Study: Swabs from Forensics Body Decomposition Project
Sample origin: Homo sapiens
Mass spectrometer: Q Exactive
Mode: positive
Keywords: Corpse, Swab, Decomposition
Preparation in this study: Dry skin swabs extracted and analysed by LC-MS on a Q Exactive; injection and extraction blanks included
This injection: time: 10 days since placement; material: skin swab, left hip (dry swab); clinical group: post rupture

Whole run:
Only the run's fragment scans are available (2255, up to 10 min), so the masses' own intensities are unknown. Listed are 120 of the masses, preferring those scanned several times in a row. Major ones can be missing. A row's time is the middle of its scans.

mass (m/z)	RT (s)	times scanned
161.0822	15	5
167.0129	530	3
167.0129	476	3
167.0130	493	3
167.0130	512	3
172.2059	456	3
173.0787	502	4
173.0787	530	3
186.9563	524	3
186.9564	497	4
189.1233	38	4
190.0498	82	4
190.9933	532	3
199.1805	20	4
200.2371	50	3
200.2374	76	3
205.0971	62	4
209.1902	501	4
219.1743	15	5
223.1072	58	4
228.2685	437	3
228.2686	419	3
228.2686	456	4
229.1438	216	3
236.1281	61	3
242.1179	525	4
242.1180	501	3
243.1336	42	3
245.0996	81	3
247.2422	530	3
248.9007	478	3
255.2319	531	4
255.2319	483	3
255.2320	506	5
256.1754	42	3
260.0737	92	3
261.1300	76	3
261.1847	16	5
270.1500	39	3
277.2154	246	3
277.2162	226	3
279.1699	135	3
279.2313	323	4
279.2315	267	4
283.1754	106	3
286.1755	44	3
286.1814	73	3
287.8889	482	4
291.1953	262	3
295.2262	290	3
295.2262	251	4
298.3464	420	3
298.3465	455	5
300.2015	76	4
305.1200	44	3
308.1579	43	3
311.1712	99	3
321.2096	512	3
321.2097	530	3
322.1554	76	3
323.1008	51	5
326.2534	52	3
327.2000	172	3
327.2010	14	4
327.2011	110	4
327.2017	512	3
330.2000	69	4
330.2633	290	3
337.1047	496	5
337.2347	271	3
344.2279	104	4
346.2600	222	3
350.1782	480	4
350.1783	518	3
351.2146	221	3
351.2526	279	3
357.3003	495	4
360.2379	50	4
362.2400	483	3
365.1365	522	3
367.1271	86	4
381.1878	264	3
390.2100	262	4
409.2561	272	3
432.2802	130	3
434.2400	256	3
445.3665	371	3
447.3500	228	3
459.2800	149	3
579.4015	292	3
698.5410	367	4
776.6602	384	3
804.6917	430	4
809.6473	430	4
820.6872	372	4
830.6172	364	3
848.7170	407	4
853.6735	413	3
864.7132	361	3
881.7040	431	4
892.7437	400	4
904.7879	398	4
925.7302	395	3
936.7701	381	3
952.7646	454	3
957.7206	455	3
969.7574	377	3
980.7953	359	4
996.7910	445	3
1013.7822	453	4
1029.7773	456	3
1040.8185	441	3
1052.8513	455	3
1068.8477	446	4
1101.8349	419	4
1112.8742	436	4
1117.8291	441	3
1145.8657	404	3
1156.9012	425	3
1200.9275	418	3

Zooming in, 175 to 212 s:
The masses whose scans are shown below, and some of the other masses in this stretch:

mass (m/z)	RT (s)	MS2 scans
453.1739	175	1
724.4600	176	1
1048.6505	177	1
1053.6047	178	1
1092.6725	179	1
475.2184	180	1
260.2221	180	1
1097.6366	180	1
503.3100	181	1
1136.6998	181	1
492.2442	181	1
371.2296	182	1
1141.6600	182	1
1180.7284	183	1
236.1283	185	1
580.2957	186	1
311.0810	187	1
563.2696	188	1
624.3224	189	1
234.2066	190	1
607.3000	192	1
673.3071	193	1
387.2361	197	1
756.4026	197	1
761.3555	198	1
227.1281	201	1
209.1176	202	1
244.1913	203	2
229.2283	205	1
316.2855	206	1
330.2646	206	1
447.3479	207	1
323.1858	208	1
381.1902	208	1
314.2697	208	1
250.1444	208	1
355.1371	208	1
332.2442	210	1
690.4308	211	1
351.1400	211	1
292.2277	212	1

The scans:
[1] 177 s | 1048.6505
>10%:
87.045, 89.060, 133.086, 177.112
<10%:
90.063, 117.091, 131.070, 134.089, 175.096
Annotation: Tentatively OCCOCCOCCOCCOCCOCCOCCOCCOCCOCCOCCOCCOCCOCCOCCOCCOCCOCCOCCOCCOCCOCCOCCO (C46H94O24, [M+NH4]+).
Candidates for C46H94O24 [M+NH4]+, with the chance of each: 0.67 OCCOCCOCCOCCOCCOCCOCCOCCOCCOCCOCCOCCOCCOCCOCCOCCOCCOCCOCCOCCOCCOCCOCCO | 0.33 not listed
Peak formulas, by exact mass: 87.045: C4H7O2+ | 89.060: C4H9O2+ | 131.070: C6H11O3+ | 175.096: C8H15O4+ | 177.112: C8H17O4+

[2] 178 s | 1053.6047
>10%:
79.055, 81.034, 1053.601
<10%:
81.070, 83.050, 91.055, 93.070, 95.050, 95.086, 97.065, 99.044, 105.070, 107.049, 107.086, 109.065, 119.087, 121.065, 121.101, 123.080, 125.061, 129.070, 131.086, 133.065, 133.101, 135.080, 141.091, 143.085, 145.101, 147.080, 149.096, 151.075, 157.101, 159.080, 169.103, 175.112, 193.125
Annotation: Appears at about the same time as scan 1, and the two masses fit one molecule, C46H94O24, as [M+NH4]+ there and [M+Na]+ here. Tentatively OCCOCCOCCOCCOCCOCCOCCOCCOCCOCCOCCOCCOCCOCCOCCOCCOCCOCCOCCOCCOCCOCCOCCO (C46H94O24, [M+Na]+). This ion alone may not settle the call.
Peak formulas, by exact mass: 79.055: C6H7+ | 81.034: C5H5O+ | 81.070: C6H9+ | 83.050: C5H7O+ | 91.055: C7H7+ | 93.070: C7H9+ | 95.050: C6H7O+ | 95.086: C7H11+ | 97.065: C6H9O+ | 99.044: C5H7O2+ | 105.070: C8H9+ | 107.049: C7H7O+ | 107.086: C8H11+ | 109.065: C7H9O+ | 121.065: C8H9O+ | 121.101: C9H13+ | 123.080: C8H11O+ | 129.070: C10H9+ | 131.086: C10H11+ | 133.065: C9H9O+ | 135.080: C9H11O+ | 141.091: C8H13O2+ | 143.085: C11H11+ | 145.101: C11H13+ | 147.080: C10H11O+ | 149.096: C10H13O+ | 151.075: C9H11O2+ | 157.101: C12H13+ | 159.080: C11H11O+ | 175.112: C12H15O+ | 1053.601: precursor

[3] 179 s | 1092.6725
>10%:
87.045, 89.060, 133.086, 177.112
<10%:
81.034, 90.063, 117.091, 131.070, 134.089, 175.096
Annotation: Likely OCCOCCOCCOCCOCCOCCOCCOCCOCCOCCOCCOCCOCCOCCOCCOCCOCCOCCOCCOCCOCCOCCOCCOCCO (C48H98O25, [M+NH4]+).
Candidates for C48H98O25 [M+NH4]+, with the chance of each: 0.71 OCCOCCOCCOCCOCCOCCOCCOCCOCCOCCOCCOCCOCCOCCOCCOCCOCCOCCOCCOCCOCCOCCOCCOCCO | 0.29 not listed
Peak formulas, by exact mass: 87.045: C4H7O2+ | 89.060: C4H9O2+ from *CCOCCO | 131.070: C6H11O3+ | 175.096: C8H15O4+ | 177.112: C8H17O4+ from *CCOCCOCCOCCO

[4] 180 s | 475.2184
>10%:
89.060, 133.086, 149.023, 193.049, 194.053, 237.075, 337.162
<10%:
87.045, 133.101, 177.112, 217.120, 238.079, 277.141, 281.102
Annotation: Ion C22H35O11+, likely [M+H]+ of C22H34O11; structure open.
Candidates for C22H34O11 [M+H]+, with the chance of each: 0.09 O=C(OCCO)c1ccc(C(=O)OCCOCCOCCOCCOCCOCCO)cc1 (in silico) | 0.05 O=C(OCCOCCOCCO)c1ccc(C(=O)OCCOCCOCCOCCO)cc1 (in silico) | 0.86 not listed
Peak formulas, by exact mass: 87.045: C4H7O2+ | 89.060: C4H9O2+ | 149.023: C8H5O3+ | 177.112: C8H17O4+ | 193.049: C10H9O4+ | 237.075: C12H13O5+

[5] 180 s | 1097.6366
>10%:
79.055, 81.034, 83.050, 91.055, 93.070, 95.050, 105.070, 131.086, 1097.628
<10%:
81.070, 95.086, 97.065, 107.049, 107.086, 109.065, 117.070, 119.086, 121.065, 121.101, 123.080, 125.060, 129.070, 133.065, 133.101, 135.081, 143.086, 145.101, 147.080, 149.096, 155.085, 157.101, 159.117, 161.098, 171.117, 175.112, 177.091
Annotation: Elutes with scan 3, and the two masses fit one molecule, C48H98O25, as [M+NH4]+ there and [M+Na]+ here. Without that clue: By mass alone: 171.117 C13H15+, 159.117 C12H15+, 157.101 C12H13+, 155.085 C12H11+, 145.101 C11H13+, 143.086 C11H11+, 131.086 C10H11+, 129.070 C10H9+, 121.101 C9H13+, 119.086 C9H11+, 117.070 C9H9+, 107.086 C8H11+, 107.049 C7H7O+, 105.070 C8H9+, 97.065 C6H9O+, 95.086 C7H11+, 95.050 C6H7O+, 93.070 C7H9+, 91.055 C7H7+, 83.050 C5H7O+, 81.070 C6H9+, 81.034 C5H5O+, 79.055 C6H7+. Commonly read as 91.055 (benzyl or tropylium), though other structures fit. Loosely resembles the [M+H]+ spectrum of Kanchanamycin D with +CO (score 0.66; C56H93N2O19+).

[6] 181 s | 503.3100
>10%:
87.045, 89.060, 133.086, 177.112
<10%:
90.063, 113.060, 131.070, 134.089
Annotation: By mass alone: 89.060 C4H9O2+, 87.045 C4H7O2+. Commonly read as 89.060 (polyethylene glycol unit), though other structures fit. Ranked ion formulas (unconfirmed): C28H43N2O6+ 0.29.

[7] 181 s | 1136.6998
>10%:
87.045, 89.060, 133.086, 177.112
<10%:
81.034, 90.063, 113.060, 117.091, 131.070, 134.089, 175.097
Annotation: Tentatively OCCOCCOCCOCCOCCOCCOCCOCCOCCOCCOCCOCCOCCOCCOCCOCCOCCOCCOCCOCCOCCOCCOCCOCCOCCO (C50H102O26, [M+NH4]+).
Candidates for C50H102O26 [M+NH4]+, with the chance of each: 0.66 OCCOCCOCCOCCOCCOCCOCCOCCOCCOCCOCCOCCOCCOCCOCCOCCOCCOCCOCCOCCOCCOCCOCCOCCOCCO | 0.34 not listed
Peak formulas, by exact mass: 81.034: C5H5O+ | 87.045: C4H7O2+ | 89.060: C4H9O2+ | 117.091: C6H13O2+ | 131.070: C6H11O3+ | 175.097: C8H15O4+ | 177.112: C8H17O4+

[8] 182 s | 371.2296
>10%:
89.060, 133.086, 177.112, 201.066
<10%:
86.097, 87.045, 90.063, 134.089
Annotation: Likely Octaethylene glycol, OCCOCCOCCOCCOCCOCCOCCOCCO (C16H34O9, [M+H]+).
Candidates for C16H34O9 [M+H]+, with the chance of each: 0.74 Octaethylene glycol, OCCOCCOCCOCCOCCOCCOCCOCCO | 0.26 not listed
Peak formulas, by exact mass: 87.045: C4H7O2+ | 89.060: C4H9O2+ from *CCOCCO | 177.112: C8H17O4+ from *CCOCCOCCOCCO

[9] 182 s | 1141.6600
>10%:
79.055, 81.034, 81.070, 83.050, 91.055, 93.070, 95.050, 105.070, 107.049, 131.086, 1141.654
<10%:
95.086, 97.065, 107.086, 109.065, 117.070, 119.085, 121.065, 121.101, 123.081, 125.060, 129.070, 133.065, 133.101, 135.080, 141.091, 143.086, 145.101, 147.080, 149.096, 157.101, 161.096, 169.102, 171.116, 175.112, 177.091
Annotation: Elutes with scan 7, and the two masses fit one molecule, C50H102O26, as [M+NH4]+ there and [M+Na]+ here. Tentatively OCCOCCOCCOCCOCCOCCOCCOCCOCCOCCOCCOCCOCCOCCOCCOCCOCCOCCOCCOCCOCCOCCOCCOCCOCCO (C50H102O26, [M+Na]+). This ion alone may not settle the call.
Peak formulas, by exact mass: 79.055: C6H7+ | 81.034: C5H5O+ | 81.070: C6H9+ | 83.050: C5H7O+ | 91.055: C7H7+ | 93.070: C7H9+ | 95.050: C6H7O+ | 95.086: C7H11+ | 97.065: C6H9O+ | 105.070: C8H9+ | 107.049: C7H7O+ | 107.086: C8H11+ | 109.065: C7H9O+ | 117.070: C9H9+ | 119.085: C9H11+ | 121.065: C8H9O+ | 121.101: C9H13+ | 123.081: C8H11O+ | 125.060: C7H9O2+ | 129.070: C10H9+ | 131.086: C10H11+ | 133.065: C9H9O+ | 135.080: C9H11O+ | 141.091: C8H13O2+ | 143.086: C11H11+ | 145.101: C11H13+ | 147.080: C10H11O+ | 149.096: C10H13O+ | 157.101: C12H13+ | 161.096: C11H13O+ | 169.102: C13H13+ | 171.116: C13H15+ | 175.112: C12H15O+ | 177.091: C11H13O2+ | 1141.654: precursor

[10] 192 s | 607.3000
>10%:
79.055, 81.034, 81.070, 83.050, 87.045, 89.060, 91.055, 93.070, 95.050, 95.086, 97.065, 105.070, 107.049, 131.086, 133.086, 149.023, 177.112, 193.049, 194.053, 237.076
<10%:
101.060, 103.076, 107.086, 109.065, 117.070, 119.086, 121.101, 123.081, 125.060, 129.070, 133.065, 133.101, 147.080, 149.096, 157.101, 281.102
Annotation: By mass alone: 157.101 C12H13+, 131.086 C10H11+, 129.070 C10H9+, 121.101 C9H13+, 119.086 C9H11+, 117.070 C9H9+, 107.086 C8H11+, 105.070 C8H9+, 103.076 C5H11O2+, 101.060 C5H9O2+, 97.065 C6H9O+, 95.086 C7H11+, 95.050 C6H7O+, 93.070 C7H9+, 91.055 C7H7+, 89.060 C4H9O2+, 87.045 C4H7O2+, 83.050 C5H7O+, 81.070 C6H9+, 81.034 C5H5O+, 79.055 C6H7+. Commonly read as 91.055 (benzyl or tropylium), 89.060 (polyethylene glycol unit), though other structures fit.

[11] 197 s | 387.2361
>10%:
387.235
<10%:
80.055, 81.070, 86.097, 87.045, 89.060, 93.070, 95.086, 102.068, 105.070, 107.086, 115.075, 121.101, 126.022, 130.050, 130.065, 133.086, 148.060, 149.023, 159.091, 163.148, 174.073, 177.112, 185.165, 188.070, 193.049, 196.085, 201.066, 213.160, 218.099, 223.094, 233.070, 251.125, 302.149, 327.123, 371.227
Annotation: By mass alone: 163.148 C12H19+, 159.091 C10H11N2+, 130.065 C9H8N+, 130.050 C5H8NO3+, 121.101 C9H13+, 107.086 C8H11+, 105.070 C8H9+, 95.086 C7H11+, 93.070 C7H9+, 89.060 C4H9O2+, 87.045 C4H7O2+, 86.097 C5H12N+, 81.070 C6H9+. Commonly read as 89.060 (polyethylene glycol unit), 86.097 (leucine or isoleucine immonium), though other structures fit.

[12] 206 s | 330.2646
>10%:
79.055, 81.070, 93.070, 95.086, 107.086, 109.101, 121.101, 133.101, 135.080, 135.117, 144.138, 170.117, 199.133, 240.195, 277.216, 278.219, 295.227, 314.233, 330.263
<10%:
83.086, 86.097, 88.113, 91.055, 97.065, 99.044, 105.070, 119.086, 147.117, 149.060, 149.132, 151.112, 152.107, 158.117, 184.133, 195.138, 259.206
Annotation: Best ion formula, uncertain: C18H36NO4+. This scan alone may not settle the call.
Peak formulas, by exact mass: 79.055: C6H7+ | 81.070: C6H9+ | 83.086: C6H11+ | 86.097: C5H12N+ | 88.113: C5H14N+ | 91.055: C7H7+ | 93.070: C7H9+ | 95.086: C7H11+ | 97.065: C6H9O+ | 99.044: C5H7O2+ | 105.070: C8H9+ | 107.086: C8H11+ | 109.101: C8H13+ | 119.086: C9H11+ | 121.101: C9H13+ | 135.080: C9H11O+ | 135.117: C10H15+ | 144.138: C8H18NO+ | 147.117: C11H15+ | 149.060: C9H9O2+ | 149.132: C11H17+ | 151.112: C10H15O+ | 152.107: C9H14NO+ | 158.117: C8H16NO2+ | 170.117: C9H16NO2+ | 184.133: C10H18NO2+ | 199.133: C11H19O3+ | 240.195: C14H26NO2+ (C4H10O2 lost) | 259.206: C18H27O+ | 277.216: C18H29O2+ (2 H2O + NH3 lost) | 295.227: C18H31O3+ (H2O + NH3 lost) | 314.233: C17H32NO4+ (CH4 lost) | 330.263: precursor

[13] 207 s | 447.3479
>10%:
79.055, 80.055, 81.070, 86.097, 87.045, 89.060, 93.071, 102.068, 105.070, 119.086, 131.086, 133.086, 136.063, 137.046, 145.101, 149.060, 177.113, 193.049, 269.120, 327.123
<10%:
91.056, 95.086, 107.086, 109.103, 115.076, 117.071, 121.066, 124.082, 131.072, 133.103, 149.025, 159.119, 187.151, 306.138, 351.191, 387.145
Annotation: By mass alone: 145.101 C11H13+, 131.086 C10H11+, 119.086 C9H11+, 115.076 C6H11O2+, 107.086 C8H11+, 105.070 C8H9+, 95.086 C7H11+, 93.071 C7H9+, 89.060 C4H9O2+, 87.045 C4H7O2+, 86.097 C5H12N+, 81.070 C6H9+, 79.055 C6H7+. Commonly read as 89.060 (polyethylene glycol unit), though other structures fit.

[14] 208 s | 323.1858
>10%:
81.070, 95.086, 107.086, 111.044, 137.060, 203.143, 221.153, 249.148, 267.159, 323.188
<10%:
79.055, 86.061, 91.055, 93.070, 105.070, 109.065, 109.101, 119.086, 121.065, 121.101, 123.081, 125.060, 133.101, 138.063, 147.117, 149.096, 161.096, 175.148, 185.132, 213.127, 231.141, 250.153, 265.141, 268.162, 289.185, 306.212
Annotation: Ion C18H27O5+, likely [M+H]+ of C18H26O5; structure open.
Peak formulas, by exact mass: 79.055: C6H7+ | 81.070: C6H9+ | 91.055: C7H7+ | 93.070: C7H9+ | 95.086: C7H11+ | 105.070: C8H9+ | 107.086: C8H11+ | 109.065: C7H9O+ | 109.101: C8H13+ | 111.044: C6H7O2+ | 119.086: C9H11+ | 121.065: C8H9O+ | 121.101: C9H13+ | 123.081: C8H11O+ | 125.060: C7H9O2+ | 137.060: C8H9O2+ | 147.117: C11H15+ | 149.096: C10H13O+ | 161.096: C11H13O+ | 175.148: C13H19+ | 185.132: C14H17+ | 203.143: C14H19O+ | 213.127: C15H17O+ | 221.153: C14H21O2+ | 249.148: C15H21O3+ (C3H6O2 lost) | 267.159: C15H23O4+ (C3H4O lost) | 323.188: precursor

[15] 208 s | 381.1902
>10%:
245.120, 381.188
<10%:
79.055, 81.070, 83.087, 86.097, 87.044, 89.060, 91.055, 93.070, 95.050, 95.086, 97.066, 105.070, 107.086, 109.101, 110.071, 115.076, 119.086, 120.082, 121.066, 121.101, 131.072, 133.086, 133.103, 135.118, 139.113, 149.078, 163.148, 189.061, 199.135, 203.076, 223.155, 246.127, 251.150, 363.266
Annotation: By mass alone: 163.148 C12H19+, 135.118 C10H15+, 121.101 C9H13+, 119.086 C9H11+, 109.101 C8H13+, 107.086 C8H11+, 105.070 C8H9+, 95.086 C7H11+, 95.050 C6H7O+, 93.070 C7H9+, 91.055 C7H7+, 89.060 C4H9O2+, 87.044 C4H7O2+, 86.097 C5H12N+, 81.070 C6H9+, 79.055 C6H7+. Commonly read as 91.055 (benzyl or tropylium), 89.060 (polyethylene glycol unit), 86.097 (leucine or isoleucine immonium), though other structures fit.

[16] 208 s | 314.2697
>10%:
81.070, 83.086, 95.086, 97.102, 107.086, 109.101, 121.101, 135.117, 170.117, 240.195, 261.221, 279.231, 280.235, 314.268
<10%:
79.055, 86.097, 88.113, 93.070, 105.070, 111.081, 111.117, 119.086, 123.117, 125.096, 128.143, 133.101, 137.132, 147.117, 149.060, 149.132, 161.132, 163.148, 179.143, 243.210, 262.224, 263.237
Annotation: Composition C18H36NO3+; not identified further.
Peak formulas, by exact mass: 79.055: C6H7+ | 81.070: C6H9+ | 83.086: C6H11+ | 93.070: C7H9+ | 95.086: C7H11+ | 97.102: C7H13+ | 105.070: C8H9+ | 107.086: C8H11+ | 109.101: C8H13+ | 111.081: C7H11O+ | 111.117: C8H15+ | 119.086: C9H11+ | 121.101: C9H13+ | 123.117: C9H15+ | 125.096: C8H13O+ | 135.117: C10H15+ | 137.132: C10H17+ | 147.117: C11H15+ | 149.132: C11H17+ | 161.132: C12H17+ | 163.148: C12H19+ | 170.117: C9H16NO2+ | 240.195: C14H26NO2+ (C4H10O lost) | 243.210: C18H27+ | 261.221: C18H29O+ (2 H2O + NH3 lost) | 279.231: C18H31O2+ (H2O + NH3 lost) | 314.268: precursor

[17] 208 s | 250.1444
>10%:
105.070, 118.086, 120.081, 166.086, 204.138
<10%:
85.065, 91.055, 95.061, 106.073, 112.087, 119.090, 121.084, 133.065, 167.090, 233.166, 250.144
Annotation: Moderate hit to 2-pentanamido-3-phenylpropanoic acid, CCCCC(=O)NC(Cc1ccccc1)C(=O)O; C14H19NO3 as [M+H]+. The formula is firmer than the structure.
Peak formulas, by exact mass: 85.065: C5H9O+ | 105.070: C8H9+ | 118.086: C5H12NO2+ | 120.081: C8H10N+ | 166.086: C9H12NO2+ (C5H8O lost) | 204.138: C13H18NO+ (CH2O2 lost) | 250.144: precursor

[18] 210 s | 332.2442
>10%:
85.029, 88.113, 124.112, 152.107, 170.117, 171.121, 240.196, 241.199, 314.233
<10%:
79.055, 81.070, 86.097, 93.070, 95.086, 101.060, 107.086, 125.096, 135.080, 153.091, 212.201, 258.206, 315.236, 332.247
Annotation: Ranked ion formulas (unconfirmed): C17H34NO5+ 0.79. The first would be C17H33NO5 as [M+H]+. Under C17H34NO5+: fragments: 314.233 C17H32NO4+, 258.206 C14H28NO3+, 240.196 C14H26NO2+, 212.201 C13H26NO+, 170.117 C9H16NO2+, 153.091 C9H13O2+, 152.107 C9H14NO+, 135.080 C9H11O+, 125.096 C8H13O+, 124.112 C8H14N+, 107.086 C8H11+, 93.070 C7H9+, 88.113 C5H14N+, 85.029 C4H5O2+, 79.055 C6H7+.

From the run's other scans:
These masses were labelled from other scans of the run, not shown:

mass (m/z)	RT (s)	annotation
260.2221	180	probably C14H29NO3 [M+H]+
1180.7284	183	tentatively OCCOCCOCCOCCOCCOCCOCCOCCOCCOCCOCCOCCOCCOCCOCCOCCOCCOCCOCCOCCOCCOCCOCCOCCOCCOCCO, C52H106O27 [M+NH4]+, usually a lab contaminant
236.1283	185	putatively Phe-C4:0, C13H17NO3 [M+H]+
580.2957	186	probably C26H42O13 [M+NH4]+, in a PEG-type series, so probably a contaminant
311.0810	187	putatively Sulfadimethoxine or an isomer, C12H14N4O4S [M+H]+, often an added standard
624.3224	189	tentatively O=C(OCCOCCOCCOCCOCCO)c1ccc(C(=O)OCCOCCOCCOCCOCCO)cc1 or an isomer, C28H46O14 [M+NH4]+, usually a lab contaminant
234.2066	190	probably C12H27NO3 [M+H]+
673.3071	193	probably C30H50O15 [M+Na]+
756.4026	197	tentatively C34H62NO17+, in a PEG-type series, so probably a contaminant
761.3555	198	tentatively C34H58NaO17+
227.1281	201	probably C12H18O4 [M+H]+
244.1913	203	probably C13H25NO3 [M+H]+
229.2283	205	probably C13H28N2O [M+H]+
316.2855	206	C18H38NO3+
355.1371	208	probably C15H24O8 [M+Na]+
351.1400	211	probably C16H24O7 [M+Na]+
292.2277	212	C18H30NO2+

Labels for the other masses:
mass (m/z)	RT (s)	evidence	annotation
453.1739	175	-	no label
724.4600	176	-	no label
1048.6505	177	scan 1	tentatively OCCOCCOCCOCCOCCOCCOCCOCCOCCOCCOCCOCCOCCOCCOCCOCCOCCOCCOCCOCCOCCOCCOCCO, C46H94O24 [M+NH4]+, usually a lab contaminant
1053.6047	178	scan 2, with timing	probably [M+Na]+ of the molecule that gives 1048.6505 (C46H94O24), usually a lab contaminant
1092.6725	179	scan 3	likely OCCOCCOCCOCCOCCOCCOCCOCCOCCOCCOCCOCCOCCOCCOCCOCCOCCOCCOCCOCCOCCOCCOCCOCCO, C48H98O25 [M+NH4]+, usually a lab contaminant
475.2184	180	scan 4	probably C22H34O11 [M+H]+
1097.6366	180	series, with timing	probably [M+Na]+ of the molecule that gives 1092.6725 (C48H98O25), usually a lab contaminant
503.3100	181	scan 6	no label
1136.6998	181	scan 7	tentatively OCCOCCOCCOCCOCCOCCOCCOCCOCCOCCOCCOCCOCCOCCOCCOCCOCCOCCOCCOCCOCCOCCOCCOCCOCCO, C50H102O26 [M+NH4]+, usually a lab contaminant
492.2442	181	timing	probably [M+NH4]+ of the molecule that gives 475.2184 (C22H34O11)
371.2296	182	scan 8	likely Octaethylene glycol, C16H34O9 [M+H]+, usually a lab contaminant
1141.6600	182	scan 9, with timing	probably [M+Na]+ of the molecule that gives 1136.6998 (C50H102O26), usually a lab contaminant
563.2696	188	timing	probably [M+H]+ of the molecule that gives 580.2957 (C26H42O13), in a PEG-type series, so probably a contaminant
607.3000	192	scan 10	no label
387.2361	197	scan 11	no label
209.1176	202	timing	probably [M+H-H2O]+ of the molecule that gives 227.1281 (C12H18O4)
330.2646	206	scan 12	tentatively C18H36NO4+
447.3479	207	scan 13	no label
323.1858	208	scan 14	probably C18H26O5 [M+H]+
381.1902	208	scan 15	no label
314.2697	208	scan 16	C18H36NO3+
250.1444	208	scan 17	tentatively 2-pentanamido-3-phenylpropanoic acid or an isomer, C14H19NO3 [M+H]+
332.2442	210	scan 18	no label
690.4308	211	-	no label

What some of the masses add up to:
- At 177 s, 2 masses probably come from one molecule, tentatively OCCOCCOCCOCCOCCOCCOCCOCCOCCOCCOCCOCCOCCOCCOCCOCCOCCOCCOCCOCCOCCOCCOCCO (C46H94O24), usually a lab contaminant: 1048.6505 [M+NH4]+ and 1053.6047 [M+Na]+.
- At 179 s, 2 masses probably come from one molecule, likely OCCOCCOCCOCCOCCOCCOCCOCCOCCOCCOCCOCCOCCOCCOCCOCCOCCOCCOCCOCCOCCOCCOCCOCCO (C48H98O25), usually a lab contaminant: 1092.6725 [M+NH4]+ and 1097.6366 [M+Na]+.
- At 180 s, 2 masses probably come from one molecule, C22H34O11: 475.2184 [M+H]+ and 492.2442 [M+NH4]+.
- At 181 s, 2 masses probably come from one molecule, tentatively OCCOCCOCCOCCOCCOCCOCCOCCOCCOCCOCCOCCOCCOCCOCCOCCOCCOCCOCCOCCOCCOCCOCCOCCOCCO (C50H102O26), usually a lab contaminant: 1136.6998 [M+NH4]+ and 1141.6600 [M+Na]+.
- At 186 s, 2 masses probably come from one molecule, C26H42O13, in a PEG-type series, so probably a contaminant: 580.2957 [M+NH4]+ and 563.2696 [M+H]+.
- At 201 s, 2 masses probably come from one molecule, C12H18O4: 227.1281 [M+H]+ and 209.1176 [M+H-H2O]+.